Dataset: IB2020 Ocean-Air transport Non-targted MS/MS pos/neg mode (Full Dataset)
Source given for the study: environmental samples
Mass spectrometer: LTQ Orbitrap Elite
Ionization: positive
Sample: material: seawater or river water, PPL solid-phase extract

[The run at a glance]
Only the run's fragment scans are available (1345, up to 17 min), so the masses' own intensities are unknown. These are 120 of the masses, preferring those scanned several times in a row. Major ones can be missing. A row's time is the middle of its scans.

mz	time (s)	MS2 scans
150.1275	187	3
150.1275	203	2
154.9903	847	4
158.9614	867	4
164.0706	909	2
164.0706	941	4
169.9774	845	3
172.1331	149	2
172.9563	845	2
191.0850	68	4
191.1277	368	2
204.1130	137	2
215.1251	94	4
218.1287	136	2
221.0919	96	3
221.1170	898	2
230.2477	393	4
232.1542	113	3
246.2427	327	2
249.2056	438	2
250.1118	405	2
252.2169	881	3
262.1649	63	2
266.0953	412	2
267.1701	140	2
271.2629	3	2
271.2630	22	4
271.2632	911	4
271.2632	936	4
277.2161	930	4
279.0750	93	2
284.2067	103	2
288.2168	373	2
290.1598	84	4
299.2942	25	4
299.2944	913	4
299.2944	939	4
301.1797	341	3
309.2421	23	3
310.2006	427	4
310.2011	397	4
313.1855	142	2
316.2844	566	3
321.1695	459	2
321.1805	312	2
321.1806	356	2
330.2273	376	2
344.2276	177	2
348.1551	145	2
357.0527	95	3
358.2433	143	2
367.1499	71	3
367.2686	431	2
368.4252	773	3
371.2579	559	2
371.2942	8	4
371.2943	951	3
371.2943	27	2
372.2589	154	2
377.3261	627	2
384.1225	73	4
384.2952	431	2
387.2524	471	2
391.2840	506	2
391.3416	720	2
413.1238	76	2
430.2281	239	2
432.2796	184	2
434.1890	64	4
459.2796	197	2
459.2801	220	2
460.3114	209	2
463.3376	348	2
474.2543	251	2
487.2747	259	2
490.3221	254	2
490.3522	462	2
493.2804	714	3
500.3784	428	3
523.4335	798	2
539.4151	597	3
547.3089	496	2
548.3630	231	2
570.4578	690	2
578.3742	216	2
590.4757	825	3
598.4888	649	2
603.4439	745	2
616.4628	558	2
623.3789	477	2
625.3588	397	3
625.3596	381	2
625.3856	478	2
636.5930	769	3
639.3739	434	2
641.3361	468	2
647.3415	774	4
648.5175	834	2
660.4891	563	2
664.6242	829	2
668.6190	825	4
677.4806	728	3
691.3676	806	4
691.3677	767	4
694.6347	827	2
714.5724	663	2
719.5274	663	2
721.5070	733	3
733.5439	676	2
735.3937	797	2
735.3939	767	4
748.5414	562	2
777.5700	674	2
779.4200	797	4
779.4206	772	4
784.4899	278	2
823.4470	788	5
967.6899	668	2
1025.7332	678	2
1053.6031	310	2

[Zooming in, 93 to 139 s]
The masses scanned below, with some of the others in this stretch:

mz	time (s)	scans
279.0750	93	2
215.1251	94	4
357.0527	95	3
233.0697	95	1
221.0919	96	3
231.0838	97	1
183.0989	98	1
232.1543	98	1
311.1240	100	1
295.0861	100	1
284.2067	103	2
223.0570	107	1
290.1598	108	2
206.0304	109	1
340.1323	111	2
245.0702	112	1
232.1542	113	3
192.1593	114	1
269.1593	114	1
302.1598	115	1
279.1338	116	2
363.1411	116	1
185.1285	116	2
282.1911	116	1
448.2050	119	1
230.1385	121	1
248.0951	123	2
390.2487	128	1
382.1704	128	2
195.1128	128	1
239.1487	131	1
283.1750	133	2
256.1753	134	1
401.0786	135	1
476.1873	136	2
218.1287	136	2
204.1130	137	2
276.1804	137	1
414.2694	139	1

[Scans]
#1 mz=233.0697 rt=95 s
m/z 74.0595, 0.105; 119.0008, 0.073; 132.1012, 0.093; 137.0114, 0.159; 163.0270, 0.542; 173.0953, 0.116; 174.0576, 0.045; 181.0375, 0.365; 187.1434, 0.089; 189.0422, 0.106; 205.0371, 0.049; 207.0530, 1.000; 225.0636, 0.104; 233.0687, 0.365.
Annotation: Reads as calcium adduct ion (CaC8H17O5+). Confidence 0.67.

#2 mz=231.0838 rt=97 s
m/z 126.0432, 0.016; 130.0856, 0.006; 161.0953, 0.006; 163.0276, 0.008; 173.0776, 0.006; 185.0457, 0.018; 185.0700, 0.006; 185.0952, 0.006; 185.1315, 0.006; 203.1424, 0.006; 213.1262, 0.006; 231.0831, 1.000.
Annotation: Tentative composition C8H16NaO6+. A better scan would help confirm this.

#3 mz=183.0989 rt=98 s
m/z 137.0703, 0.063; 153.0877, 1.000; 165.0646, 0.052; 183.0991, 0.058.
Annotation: Mass differences fit CH2O to 153.0877. By mass alone: 137.0703 C7H9N2O+. Tentative formulas, best first: C6H11N6O+, score 0.47; C8H16NaO3+, score 0.12.

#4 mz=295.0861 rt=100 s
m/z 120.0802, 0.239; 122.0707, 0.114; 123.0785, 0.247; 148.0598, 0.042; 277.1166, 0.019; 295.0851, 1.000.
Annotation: Tentative composition C12H15N4O3S+. Confidence 0.72.
Candidates for C12H14N4O3S [M+H]+, with the chance of each: Cc1ncc(Cn2c(C)c(CC(=O)O)sc2=O)c(N)n1 (in silico) (0.13) | not listed (0.87)
Peak assignments: 120.0802 C8H10N+ | 122.0707 C6H8N3+ | 123.0785 C6H9N3+• | 295.0851 C12H15N4O3S+ precursor

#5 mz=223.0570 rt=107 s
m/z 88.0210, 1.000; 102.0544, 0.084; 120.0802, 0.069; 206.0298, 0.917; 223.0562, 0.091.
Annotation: Tentatively 2-amino-4-(dimethylcarbamothioylsulfanyl)butanoic acid, CN(C)C(=S)SCCC(N)C(=O)O (C7H14N2O2S2, [M+H]+). Confidence 0.54. Class: Carboxylic acids and derivatives.
Candidates for C7H14N2O2S2 [M+H]+, with the chance of each: 2-amino-4-(dimethylcarbamothioylsulfanyl)butanoic acid, CN(C)C(=S)SCCC(N)C(=O)O (0.54) | not listed (0.46)
Peak assignments: 88.0210 C3H6NS+ | 102.0544 C4H8NO2+ | 206.0298 C7H12NO2S2+ (loss of NH3) | 223.0562 C7H15N2O2S2+ precursor

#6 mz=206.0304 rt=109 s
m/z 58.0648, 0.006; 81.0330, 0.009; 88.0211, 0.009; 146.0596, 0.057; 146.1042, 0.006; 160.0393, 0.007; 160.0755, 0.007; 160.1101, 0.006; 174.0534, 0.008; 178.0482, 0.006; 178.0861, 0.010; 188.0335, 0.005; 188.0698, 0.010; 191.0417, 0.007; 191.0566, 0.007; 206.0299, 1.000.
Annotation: Comes out with scan 5, and the two masses fit one molecule, C7H14N2O2S2, as [M+H]+ there and [M+H-NH3]+ here. The ion is then C7H12NO2S2+.

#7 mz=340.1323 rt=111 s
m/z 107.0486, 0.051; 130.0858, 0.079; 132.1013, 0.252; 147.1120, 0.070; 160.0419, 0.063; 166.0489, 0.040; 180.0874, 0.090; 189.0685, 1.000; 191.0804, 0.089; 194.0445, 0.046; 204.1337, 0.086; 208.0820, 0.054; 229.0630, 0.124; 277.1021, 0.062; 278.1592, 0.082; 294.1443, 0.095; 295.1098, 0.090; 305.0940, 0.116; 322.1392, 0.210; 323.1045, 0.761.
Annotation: Tentatively CC1(C)SC(CNC(=O)C(N)c2ccc(O)cc2)NC1C(=O)O (C15H21N3O4S, [M+H]+). Confidence 0.68. Class: Carboxylic acids and derivatives.
Candidates for C15H21N3O4S [M+H]+, with the chance of each: CC1(C)SC(CNC(=O)C(N)c2ccc(O)cc2)NC1C(=O)O (0.68) | not listed (0.32)
Peak assignments: 107.0486 C7H7O+ | 130.0858 C6H12NO2+ | 132.1013 C6H14NO2+ | 147.1120 C6H15N2O2+ | 160.0419 C6H10NO2S+ | 166.0489 C8H8NO3+ | 189.0685 C7H13N2O2S+ | 191.0804 C10H11N2O2+ | 194.0445 C9H8NO4+ | 204.1337 C8H18N3O3+ | 229.0630 C9H13N2O3S+ | 294.1443 C14H20N3O4+ (loss of CH2S) | 295.1098 C14H19N2O3S+ (loss of CH3NO) | 305.0940 C15H17N2O3S+ (loss of H2O + NH3) | 323.1045 C15H19N2O4S+ (loss of NH3)

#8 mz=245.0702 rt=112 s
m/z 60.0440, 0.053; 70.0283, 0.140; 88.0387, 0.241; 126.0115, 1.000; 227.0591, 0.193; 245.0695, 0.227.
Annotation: Tentatively CON=C(C(=O)NCCO)c1csc(N)n1 (C8H12N4O3S, [M+H]+). Confidence 0.53.
Candidates for C8H12N4O3S [M+H]+, with the chance of each: CON=C(C(=O)NCCO)c1csc(N)n1 (0.53) | not listed (0.47)
Peak assignments: 60.0440 C2H6NO+ | 70.0283 C3H4NO+ | 88.0387 C3H6NO2+ | 126.0115 C4H4N3S+ | 227.0591 C8H11N4O2S+ (loss of H2O) | 245.0695 C8H13N4O3S+ precursor

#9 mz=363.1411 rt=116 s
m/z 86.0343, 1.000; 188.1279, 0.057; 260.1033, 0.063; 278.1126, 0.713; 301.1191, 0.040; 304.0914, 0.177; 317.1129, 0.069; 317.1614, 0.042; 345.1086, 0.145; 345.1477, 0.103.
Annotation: Tentative composition C12H28O10P+. A better scan would help confirm this.

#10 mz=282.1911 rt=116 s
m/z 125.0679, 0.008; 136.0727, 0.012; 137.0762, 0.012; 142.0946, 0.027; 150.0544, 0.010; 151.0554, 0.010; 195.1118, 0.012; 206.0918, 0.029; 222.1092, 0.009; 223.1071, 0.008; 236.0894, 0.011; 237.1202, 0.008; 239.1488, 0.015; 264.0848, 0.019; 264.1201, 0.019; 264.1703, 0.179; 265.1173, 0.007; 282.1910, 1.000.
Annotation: Tentative composition C12H28NO6+. Another ion of the same compound would help confirm this.

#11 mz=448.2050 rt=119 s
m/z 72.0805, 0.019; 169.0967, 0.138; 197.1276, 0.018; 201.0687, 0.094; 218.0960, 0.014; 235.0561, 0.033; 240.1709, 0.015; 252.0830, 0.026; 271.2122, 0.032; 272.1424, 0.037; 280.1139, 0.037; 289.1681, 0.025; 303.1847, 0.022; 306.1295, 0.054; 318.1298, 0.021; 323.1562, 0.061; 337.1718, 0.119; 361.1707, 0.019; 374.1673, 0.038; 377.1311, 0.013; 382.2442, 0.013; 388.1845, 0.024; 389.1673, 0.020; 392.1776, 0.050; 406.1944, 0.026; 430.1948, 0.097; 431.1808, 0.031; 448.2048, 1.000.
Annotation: By mass alone: 169.0967 C8H13N2O2+, 72.0805 C4H10N+.

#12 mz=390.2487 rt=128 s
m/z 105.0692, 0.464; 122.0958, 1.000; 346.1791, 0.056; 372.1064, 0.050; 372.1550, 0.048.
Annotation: By mass alone: 122.0958 C8H12N+, 105.0692 C8H9+. Tentative formulas, best first: C19H36NO7+, score 0.50.

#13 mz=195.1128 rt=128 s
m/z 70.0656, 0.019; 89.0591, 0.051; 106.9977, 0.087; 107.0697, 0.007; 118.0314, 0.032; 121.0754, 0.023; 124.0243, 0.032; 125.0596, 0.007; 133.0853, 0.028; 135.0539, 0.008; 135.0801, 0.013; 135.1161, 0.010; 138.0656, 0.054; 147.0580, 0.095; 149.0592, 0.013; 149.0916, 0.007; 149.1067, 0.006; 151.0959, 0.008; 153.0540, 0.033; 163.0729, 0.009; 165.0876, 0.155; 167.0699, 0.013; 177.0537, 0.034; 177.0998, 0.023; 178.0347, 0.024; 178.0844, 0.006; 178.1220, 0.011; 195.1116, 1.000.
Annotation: Tentative composition C10H15N2O2+. A better scan would help confirm this.

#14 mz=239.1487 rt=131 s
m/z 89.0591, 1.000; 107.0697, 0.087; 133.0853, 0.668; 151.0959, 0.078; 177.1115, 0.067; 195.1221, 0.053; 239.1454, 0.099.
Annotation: Tentatively pentaethylene glycol, OCCOCCOCCOCCOCCO (C10H22O6, [M+H]+). Confidence 0.61. Class: Organooxygen compounds.
Candidates for C10H22O6 [M+H]+, with the chance of each: pentaethylene glycol, OCCOCCOCCOCCOCCO (0.61) | not listed (0.39)
Peak assignments: 89.0591 C4H9O2+ | 107.0697 C4H11O3+ | 133.0853 C6H13O3+ | 151.0959 C6H15O4+ (loss of C4H8O2) | 177.1115 C8H17O4+ (loss of C2H6O2) | 195.1221 C8H19O5+ (loss of C2H4O) | 239.1454 C10H23O6+ precursor

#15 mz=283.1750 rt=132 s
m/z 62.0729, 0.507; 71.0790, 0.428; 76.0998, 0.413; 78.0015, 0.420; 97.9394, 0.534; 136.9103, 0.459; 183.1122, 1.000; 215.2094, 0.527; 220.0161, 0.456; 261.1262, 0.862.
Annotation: Composition C12H27O7+; not identified further. A better scan would help confirm this.

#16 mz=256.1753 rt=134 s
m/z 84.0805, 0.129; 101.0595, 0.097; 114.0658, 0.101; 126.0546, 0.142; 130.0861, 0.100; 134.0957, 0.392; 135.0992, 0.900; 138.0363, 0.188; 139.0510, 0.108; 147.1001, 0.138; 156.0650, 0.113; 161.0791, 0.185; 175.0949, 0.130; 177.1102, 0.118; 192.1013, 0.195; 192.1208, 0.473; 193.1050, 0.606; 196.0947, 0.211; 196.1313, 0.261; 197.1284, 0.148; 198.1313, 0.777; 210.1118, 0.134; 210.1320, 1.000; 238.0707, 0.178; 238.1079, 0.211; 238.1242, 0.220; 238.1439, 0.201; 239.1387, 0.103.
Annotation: Tentative composition C10H26NO6+. Another ion of the same compound would help confirm this.

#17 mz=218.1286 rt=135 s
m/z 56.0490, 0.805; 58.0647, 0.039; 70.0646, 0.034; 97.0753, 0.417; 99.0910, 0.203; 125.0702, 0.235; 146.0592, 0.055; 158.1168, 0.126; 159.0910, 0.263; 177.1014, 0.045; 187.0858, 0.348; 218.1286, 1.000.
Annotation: Likely Noramidopyrine, CNc1c(C)n(C)n(-c2ccccc2)c1=O (C12H15N3O, [M+H]+). Confidence 0.80. Class: Azoles.
Candidates for C12H15N3O [M+H]+, with the chance of each: Noramidopyrine, CNc1c(C)n(C)n(-c2ccccc2)c1=O (0.80) | not listed (0.20)
Peak assignments: 56.0490 C3H6N+ | 58.0647 C3H8N+ | 70.0646 C4H8N+ | 97.0753 C5H9N2+ | 99.0910 C5H11N2+ | 125.0702 C6H9N2O+ (loss of C6H7N) | 146.0592 C9H8NO+ (loss of C3H8N2) | 159.0910 C10H11N2+ (loss of C2H5NO) | 177.1014 C10H13N2O+ (loss of C2H3N) | 187.0858 C11H11N2O+ (loss of CH5N) | 218.1286 C12H16N3O+ precursor

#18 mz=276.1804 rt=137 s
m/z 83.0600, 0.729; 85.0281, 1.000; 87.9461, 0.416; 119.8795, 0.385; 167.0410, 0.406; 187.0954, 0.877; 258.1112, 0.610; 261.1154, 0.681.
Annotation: Tentative composition C13H26NO5+.

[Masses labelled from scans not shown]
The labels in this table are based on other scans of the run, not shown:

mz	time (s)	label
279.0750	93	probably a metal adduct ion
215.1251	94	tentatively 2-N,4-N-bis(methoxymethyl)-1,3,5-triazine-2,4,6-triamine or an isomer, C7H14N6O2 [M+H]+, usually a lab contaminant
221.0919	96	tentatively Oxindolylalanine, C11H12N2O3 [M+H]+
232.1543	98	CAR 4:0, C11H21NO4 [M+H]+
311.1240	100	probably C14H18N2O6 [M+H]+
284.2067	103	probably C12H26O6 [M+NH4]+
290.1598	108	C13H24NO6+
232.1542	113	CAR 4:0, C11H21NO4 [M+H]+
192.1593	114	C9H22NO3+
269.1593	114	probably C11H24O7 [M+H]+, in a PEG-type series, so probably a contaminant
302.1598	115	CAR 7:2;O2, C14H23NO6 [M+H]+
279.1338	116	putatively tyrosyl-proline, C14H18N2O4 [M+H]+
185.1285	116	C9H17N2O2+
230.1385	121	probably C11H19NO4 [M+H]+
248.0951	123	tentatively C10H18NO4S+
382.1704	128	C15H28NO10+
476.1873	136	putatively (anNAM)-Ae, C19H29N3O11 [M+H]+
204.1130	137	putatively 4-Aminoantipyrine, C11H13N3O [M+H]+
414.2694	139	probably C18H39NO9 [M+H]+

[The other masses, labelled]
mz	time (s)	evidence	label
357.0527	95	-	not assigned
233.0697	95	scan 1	probably a calcium adduct ion
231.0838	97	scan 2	tentatively C8H16NaO6+
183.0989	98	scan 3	not assigned
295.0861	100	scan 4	tentatively C12H15N4O3S+
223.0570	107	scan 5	tentatively 2-amino-4-(dimethylcarbamothioylsulfanyl)butanoic acid, C7H14N2O2S2 [M+H]+
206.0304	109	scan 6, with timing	probably [M+H-NH3]+ of the molecule that gives 223.0570 (C7H14N2O2S2)
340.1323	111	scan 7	tentatively CC1(C)SC(CNC(=O)C(N)c2ccc(O)cc2)NC1C(=O)O, C15H21N3O4S [M+H]+
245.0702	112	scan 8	tentatively CON=C(C(=O)NCCO)c1csc(N)n1, C8H12N4O3S [M+H]+
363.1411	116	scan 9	tentatively C12H28O10P+
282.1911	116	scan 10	tentatively C12H28NO6+
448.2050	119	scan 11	not assigned
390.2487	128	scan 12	not assigned
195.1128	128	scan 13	tentatively C10H15N2O2+
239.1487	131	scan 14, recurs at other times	tentatively pentaethylene glycol, C10H22O6 [M+H]+, usually a lab contaminant (perhaps background, or a peak's tail)
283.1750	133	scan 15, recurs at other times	probably C12H27O7+ (perhaps background, or a peak's tail)
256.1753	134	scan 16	tentatively C10H26NO6+, in a PEG-type series, so probably a contaminant
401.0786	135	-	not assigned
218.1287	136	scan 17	likely Noramidopyrine, C12H15N3O [M+H]+
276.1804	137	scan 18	tentatively C13H26NO5+

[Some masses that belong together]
- At 107 s, 2 masses probably come from one molecule, tentatively 2-amino-4-(dimethylcarbamothioylsulfanyl)butanoic acid (C7H14N2O2S2): 223.0570 [M+H]+ and 206.0304 [M+H-NH3]+.